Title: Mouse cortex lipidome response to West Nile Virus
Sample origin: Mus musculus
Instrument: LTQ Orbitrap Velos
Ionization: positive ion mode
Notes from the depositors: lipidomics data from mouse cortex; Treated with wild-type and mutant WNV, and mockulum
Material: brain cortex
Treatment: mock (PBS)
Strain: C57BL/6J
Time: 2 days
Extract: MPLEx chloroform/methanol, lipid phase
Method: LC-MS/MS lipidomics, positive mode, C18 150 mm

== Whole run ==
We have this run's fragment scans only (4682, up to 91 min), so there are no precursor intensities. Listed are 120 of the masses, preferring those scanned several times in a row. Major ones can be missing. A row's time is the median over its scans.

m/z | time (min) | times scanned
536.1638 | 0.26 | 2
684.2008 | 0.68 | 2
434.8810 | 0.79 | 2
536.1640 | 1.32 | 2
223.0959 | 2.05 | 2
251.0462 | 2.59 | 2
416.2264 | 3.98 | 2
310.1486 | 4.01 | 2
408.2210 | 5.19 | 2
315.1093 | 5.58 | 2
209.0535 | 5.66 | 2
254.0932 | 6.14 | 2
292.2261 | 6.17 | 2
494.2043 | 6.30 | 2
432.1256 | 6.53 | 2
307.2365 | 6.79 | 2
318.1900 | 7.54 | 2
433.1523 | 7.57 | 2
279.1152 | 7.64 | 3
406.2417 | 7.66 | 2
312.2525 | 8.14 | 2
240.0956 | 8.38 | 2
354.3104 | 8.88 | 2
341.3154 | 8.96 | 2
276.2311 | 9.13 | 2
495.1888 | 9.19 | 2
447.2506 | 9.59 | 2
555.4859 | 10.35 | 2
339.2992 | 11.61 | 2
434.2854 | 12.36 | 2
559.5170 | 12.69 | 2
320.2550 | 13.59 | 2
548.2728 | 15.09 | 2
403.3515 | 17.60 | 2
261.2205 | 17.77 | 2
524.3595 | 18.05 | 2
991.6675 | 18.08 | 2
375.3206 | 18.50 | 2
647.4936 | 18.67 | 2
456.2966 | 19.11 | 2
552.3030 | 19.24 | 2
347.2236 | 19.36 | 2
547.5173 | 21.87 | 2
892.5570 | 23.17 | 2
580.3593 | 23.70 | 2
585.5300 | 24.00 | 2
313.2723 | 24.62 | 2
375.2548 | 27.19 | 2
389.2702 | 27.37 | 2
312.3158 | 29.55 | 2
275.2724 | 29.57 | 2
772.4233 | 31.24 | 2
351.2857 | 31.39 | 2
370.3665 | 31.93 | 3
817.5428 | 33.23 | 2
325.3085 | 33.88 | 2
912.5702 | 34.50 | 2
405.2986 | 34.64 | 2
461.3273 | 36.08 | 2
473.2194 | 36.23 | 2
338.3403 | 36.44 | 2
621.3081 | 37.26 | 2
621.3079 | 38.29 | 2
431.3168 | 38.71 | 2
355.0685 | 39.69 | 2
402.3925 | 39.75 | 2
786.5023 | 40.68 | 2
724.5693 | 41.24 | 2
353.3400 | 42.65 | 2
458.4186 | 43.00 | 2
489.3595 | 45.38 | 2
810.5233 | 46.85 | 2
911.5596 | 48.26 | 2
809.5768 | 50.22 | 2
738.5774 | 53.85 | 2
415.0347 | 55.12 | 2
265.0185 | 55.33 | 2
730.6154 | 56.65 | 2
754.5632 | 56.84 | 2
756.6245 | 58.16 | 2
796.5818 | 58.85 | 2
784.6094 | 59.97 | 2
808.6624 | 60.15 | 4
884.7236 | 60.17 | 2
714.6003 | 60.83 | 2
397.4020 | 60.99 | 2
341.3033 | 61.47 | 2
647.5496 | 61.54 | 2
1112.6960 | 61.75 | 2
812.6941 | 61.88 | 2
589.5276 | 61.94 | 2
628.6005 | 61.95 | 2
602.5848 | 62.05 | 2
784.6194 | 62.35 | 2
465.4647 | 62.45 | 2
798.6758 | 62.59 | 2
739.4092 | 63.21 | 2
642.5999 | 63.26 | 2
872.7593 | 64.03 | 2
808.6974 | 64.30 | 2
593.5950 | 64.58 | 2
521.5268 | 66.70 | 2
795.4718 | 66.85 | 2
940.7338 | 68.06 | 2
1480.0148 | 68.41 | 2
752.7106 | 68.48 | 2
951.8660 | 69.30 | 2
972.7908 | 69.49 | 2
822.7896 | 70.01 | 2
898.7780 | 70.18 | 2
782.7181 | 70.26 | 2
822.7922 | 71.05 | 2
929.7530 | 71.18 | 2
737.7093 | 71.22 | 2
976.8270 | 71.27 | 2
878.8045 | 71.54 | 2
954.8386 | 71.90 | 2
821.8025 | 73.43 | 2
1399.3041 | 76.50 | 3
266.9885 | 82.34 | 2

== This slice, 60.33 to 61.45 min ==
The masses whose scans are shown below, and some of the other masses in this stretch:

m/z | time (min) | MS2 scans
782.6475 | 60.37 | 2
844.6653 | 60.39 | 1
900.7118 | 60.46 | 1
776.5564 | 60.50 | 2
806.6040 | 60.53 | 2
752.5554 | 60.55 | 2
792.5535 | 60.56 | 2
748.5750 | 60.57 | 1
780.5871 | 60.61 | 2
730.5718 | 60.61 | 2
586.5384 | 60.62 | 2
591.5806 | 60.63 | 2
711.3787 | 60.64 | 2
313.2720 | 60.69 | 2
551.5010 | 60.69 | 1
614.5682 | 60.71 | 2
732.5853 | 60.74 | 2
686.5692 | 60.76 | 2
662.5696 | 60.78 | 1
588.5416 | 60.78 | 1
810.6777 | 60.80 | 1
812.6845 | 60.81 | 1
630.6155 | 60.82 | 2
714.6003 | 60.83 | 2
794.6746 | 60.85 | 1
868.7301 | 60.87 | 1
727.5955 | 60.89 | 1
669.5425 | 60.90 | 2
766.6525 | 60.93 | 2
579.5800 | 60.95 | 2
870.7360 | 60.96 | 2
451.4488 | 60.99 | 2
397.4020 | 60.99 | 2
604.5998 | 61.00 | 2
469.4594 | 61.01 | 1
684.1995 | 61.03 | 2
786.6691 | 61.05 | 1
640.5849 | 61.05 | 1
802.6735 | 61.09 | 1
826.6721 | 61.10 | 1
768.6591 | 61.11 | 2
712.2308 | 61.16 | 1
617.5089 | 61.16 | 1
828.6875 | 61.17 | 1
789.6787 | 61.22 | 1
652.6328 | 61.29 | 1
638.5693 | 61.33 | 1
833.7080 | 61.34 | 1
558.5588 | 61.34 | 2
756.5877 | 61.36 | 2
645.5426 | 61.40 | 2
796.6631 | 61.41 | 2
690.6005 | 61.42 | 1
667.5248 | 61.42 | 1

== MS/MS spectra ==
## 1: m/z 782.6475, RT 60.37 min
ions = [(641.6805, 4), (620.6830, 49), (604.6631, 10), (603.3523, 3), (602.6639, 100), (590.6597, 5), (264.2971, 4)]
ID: Composition C46H88NO8+; not identified further. This scan alone may not settle the call.

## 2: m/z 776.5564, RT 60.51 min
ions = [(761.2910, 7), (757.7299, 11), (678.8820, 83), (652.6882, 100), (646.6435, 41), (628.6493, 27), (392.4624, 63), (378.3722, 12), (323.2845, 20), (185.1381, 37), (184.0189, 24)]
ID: Best ion formula, uncertain: C45H79NO7P+.

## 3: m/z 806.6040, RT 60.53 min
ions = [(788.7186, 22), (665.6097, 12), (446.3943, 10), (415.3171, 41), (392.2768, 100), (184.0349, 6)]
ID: Best ion formula, uncertain: C47H85NO7P+. This scan alone may not settle the call.

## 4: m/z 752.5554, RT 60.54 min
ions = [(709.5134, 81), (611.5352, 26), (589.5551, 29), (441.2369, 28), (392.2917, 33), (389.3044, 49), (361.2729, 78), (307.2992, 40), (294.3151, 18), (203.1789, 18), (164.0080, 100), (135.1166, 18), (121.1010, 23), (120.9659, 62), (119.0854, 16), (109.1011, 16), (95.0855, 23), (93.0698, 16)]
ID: Best ion formula, uncertain: C41H80NNaO7P+. This ion alone may not settle the call. (p = 0.71).
Annotated peaks: 93.0698 C7H9+; 95.0855 C7H11+; 109.1011 C8H13+; 119.0854 C9H11+; 121.1010 C9H13+; 135.1166 C10H15+; 164.0080 C2H8NNaO4P+; 203.1789 C15H23+; 294.3151 C20H40N+; 307.2992 C21H39O+; 361.2729 C23H37O3+; 389.3044 C25H41O3+; 441.2369 C21H39NaO6P+; 589.5551 C39H73O3+; 611.5352 C39H72NaO3+; 709.5134 C39H75NaO7P+ (loss of C2H5N)

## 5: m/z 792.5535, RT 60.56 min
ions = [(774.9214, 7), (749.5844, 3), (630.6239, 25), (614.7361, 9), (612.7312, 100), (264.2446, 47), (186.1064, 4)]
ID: Best ion formula, uncertain: C45H79NO8P+. This scan alone may not settle the call. Much of the strong signal is not assigned to this ion.

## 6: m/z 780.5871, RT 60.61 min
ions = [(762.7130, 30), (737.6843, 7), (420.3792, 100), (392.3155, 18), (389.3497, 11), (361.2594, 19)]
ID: Best ion formula, uncertain: C45H83NO7P+.

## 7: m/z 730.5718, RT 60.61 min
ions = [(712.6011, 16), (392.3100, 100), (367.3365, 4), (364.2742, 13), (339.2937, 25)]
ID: Best ion formula, uncertain: C41H81NO7P+. This scan alone may not settle the call.

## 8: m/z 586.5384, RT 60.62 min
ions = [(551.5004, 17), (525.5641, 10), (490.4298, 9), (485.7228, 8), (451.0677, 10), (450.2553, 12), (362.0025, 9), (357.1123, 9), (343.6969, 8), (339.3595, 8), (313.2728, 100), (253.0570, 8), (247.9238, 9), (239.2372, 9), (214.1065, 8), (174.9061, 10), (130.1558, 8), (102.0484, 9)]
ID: Level 3: DG 16:0_16:0 | C35H68O5 | [M+NH4]+.
Annotated peaks: 239.2372 C16H31O+; 313.2728 C19H37O3+; 551.5004 C35H67O4+ (loss of H2O + NH3)

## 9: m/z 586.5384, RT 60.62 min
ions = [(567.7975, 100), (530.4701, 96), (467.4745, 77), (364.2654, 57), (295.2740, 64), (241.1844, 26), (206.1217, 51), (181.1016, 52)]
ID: Ion C35H72NO5+, likely [M+NH4]+ of C35H68O5; structure open.

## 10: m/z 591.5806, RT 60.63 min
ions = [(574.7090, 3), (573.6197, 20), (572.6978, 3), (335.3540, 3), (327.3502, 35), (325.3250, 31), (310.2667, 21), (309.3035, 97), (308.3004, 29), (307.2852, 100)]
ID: Composition C38H75N2O2+; not identified further. This scan alone may not settle the call.

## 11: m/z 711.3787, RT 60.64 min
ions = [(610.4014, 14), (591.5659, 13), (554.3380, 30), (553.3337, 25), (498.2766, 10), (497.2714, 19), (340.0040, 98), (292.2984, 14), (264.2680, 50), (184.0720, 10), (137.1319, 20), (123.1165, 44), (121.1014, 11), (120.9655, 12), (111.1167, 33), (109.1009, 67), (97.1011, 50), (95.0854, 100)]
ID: Low-mass fragments fit 137.1319 C10H17+, 123.1165 C9H15+, 121.1014 C9H13+, 111.1167 C8H15+, 109.1009 C8H13+, 97.1011 C7H13+, 95.0854 C7H11+.

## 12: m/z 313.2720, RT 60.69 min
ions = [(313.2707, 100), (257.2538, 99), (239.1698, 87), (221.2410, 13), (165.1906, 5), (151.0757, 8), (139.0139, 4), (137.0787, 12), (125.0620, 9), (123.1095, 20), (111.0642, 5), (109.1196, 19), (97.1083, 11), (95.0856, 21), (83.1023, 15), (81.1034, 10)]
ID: Low-mass fragments fit 95.0856 C7H11+.

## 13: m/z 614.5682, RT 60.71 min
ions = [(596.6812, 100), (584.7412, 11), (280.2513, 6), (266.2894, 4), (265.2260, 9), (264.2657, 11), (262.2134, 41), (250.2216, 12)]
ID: Best ion formula, uncertain: C37H76NO5+. This scan alone may not settle the call.

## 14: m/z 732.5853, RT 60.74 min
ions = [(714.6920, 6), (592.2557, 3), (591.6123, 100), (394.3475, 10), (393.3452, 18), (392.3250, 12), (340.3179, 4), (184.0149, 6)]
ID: Best ion formula, uncertain: C41H83NO7P+. This scan alone may not settle the call.

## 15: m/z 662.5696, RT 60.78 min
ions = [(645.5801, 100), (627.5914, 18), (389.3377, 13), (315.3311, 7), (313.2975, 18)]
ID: Best ion formula, uncertain: C41H76NO5+. This scan alone may not settle the call. Much of the strong signal is not assigned to this ion.

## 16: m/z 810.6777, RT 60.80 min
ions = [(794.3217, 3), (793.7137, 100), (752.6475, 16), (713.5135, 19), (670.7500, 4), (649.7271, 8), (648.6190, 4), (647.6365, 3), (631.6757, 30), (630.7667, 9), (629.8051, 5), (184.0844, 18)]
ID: Best ion formula, uncertain: C48H92NO8+. This scan alone may not settle the call. Much of the strong signal is not assigned to this ion.

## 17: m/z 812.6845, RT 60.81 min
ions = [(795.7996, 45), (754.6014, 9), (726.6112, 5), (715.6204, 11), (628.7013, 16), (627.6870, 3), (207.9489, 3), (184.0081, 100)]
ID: A weak lead: HexCer 42:1;O3, C48H93NO9, [M+H-H2O]+. What was isolated is the M+2 isotope of that ion. (p = 0.60)

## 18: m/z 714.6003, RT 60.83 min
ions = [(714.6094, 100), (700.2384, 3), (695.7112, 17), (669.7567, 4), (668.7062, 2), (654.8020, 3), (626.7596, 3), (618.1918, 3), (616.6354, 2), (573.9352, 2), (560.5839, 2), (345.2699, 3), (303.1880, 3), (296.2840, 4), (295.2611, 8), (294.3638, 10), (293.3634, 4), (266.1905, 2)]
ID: Best ion formula, uncertain: C45H80NO5+. This scan alone may not settle the call.

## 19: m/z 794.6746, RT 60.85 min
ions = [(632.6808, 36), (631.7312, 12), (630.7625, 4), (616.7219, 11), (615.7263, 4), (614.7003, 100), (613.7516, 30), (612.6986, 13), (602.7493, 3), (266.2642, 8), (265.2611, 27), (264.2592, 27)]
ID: Best ion formula, uncertain: C48H90NO7+. What was isolated is the M+2 isotope of that ion.

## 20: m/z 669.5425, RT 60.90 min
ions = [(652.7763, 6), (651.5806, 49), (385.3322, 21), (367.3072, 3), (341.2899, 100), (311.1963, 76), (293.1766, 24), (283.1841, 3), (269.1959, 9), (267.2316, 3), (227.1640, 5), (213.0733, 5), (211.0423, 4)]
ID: Composition C43H73O5+; not identified further. This scan alone may not settle the call. Much of the strong signal is not assigned to this ion.

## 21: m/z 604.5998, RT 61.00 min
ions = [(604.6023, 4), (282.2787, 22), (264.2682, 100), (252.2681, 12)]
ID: Composition C40H78NO2+; not identified further. (p = 1.00). Likely class: Sphingolipids.
Annotated peaks: 252.2681 C17H34N+; 264.2682 C18H34N+; 282.2787 C18H36NO+; 604.6023 C40H78NO2+ (precursor)

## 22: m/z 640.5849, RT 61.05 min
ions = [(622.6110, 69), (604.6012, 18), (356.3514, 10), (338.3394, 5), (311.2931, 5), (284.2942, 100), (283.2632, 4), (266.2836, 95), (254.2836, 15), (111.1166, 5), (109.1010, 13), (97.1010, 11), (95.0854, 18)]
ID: Composition C39H78NO5+; not identified further. (p = 0.98). Likely class: Glycerolipids.
Annotated peaks: 95.0854 C7H11+; 97.1010 C7H13+; 109.1010 C8H13+; 111.1166 C8H15+; 254.2836 C17H36N+; 266.2836 C18H36N+; 283.2632 C18H35O2+; 284.2942 C18H38NO+; 311.2931 C20H39O2+; 356.3514 C22H46NO2+

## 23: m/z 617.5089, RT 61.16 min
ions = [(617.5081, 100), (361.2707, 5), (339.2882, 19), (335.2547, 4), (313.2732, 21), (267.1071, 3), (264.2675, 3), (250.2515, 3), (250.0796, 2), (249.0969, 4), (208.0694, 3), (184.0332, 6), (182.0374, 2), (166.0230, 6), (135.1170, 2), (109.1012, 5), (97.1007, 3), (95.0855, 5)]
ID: Ion C37H70NaO5+, likely [M+Na]+ of C37H70O5; structure open. (p = 0.96). Likely class: Glycerolipids.
Annotated peaks: 95.0855 C7H11+; 97.1007 C7H13+; 109.1012 C8H13+; 135.1170 C10H15+; 313.2732 C19H37O3+; 335.2547 C19H36NaO3+; 339.2882 C21H39O3+; 361.2707 C21H38NaO3+; 617.5081 C37H70NaO5+ (precursor)

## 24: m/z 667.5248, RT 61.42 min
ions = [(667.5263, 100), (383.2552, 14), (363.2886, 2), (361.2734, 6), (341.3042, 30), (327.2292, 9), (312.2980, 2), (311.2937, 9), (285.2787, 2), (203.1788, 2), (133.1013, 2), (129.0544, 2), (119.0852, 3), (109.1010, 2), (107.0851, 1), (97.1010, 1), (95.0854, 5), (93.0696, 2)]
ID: Best ion formula, uncertain: C41H72NaO5+.
Annotated peaks: 93.0696 C7H9+; 95.0854 C7H11+; 97.1010 C7H13+; 107.0851 C8H11+; 109.1010 C8H13+; 119.0852 C9H11+; 129.0544 C6H9O3+; 133.1013 C10H13+; 203.1788 C15H23+; 285.2787 C18H37O2+; 311.2937 C20H39O2+; 327.2292 C20H32NaO2+; 341.3042 C21H41O3+; 361.2734 C23H37O3+; 363.2886 C23H39O3+; 383.2552 C23H36NaO3+; 667.5263 C41H72NaO5+ (precursor)

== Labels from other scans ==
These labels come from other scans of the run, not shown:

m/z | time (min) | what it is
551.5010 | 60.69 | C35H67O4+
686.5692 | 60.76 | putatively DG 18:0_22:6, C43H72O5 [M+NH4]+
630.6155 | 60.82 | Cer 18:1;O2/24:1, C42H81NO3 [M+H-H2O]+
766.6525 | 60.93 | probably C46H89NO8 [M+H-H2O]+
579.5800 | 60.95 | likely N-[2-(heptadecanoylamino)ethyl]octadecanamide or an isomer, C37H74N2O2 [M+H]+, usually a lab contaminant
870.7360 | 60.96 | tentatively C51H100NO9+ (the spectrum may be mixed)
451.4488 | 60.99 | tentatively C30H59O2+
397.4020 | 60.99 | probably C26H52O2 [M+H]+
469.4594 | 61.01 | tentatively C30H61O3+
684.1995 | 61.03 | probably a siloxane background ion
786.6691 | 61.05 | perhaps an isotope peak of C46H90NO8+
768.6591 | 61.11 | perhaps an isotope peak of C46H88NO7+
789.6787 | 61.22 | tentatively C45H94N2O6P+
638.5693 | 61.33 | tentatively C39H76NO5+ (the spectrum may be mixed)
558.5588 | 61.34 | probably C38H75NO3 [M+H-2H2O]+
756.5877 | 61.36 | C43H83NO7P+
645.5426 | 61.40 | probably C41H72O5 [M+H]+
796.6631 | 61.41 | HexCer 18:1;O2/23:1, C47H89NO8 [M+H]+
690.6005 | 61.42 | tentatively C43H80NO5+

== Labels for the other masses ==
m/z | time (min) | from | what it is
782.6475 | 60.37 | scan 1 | probably C46H88NO8+
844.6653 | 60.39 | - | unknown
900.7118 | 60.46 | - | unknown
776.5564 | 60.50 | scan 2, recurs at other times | tentatively C45H79NO7P+ (perhaps background, or a peak's tail)
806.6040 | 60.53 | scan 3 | tentatively C47H85NO7P+
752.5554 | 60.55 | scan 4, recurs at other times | tentatively C41H80NNaO7P+ (perhaps background, or a peak's tail)
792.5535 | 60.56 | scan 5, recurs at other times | tentatively C45H79NO8P+ (the spectrum may be mixed) (perhaps background, or a peak's tail)
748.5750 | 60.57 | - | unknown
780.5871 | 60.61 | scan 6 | tentatively C45H83NO7P+
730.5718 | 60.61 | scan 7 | tentatively C41H81NO7P+
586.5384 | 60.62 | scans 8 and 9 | DG 16:0_16:0, C35H68O5 [M+NH4]+
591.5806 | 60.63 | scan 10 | probably C38H75N2O2+
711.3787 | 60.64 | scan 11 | unknown
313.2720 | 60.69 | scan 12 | unknown
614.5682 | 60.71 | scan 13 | tentatively C37H76NO5+
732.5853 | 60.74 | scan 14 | tentatively C41H83NO7P+
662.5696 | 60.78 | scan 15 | tentatively C41H76NO5+ (the spectrum may be mixed)
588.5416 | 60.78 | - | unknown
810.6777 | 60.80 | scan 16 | tentatively C48H92NO8+ (the spectrum may be mixed)
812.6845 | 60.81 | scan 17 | perhaps an isotope peak of C48H92NO8+
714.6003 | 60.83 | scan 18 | tentatively C45H80NO5+
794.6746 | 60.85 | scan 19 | perhaps an isotope peak of C48H90NO7+
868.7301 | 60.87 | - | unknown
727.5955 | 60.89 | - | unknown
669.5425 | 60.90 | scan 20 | probably C43H73O5+ (the spectrum may be mixed)
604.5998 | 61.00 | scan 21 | C40H78NO2+
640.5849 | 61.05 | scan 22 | C39H78NO5+
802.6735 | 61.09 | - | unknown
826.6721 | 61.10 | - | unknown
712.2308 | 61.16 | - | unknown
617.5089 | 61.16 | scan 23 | probably C37H70O5 [M+Na]+
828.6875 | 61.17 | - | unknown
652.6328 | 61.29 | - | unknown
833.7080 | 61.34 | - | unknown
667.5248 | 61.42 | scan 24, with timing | probably [M+Na]+ of the molecule that gives 645.5426 (C41H72O5)

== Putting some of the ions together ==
- At 61.40 min, 2 masses probably come from one molecule, C41H72O5: 645.5426 [M+H]+ and 667.5248 [M+Na]+.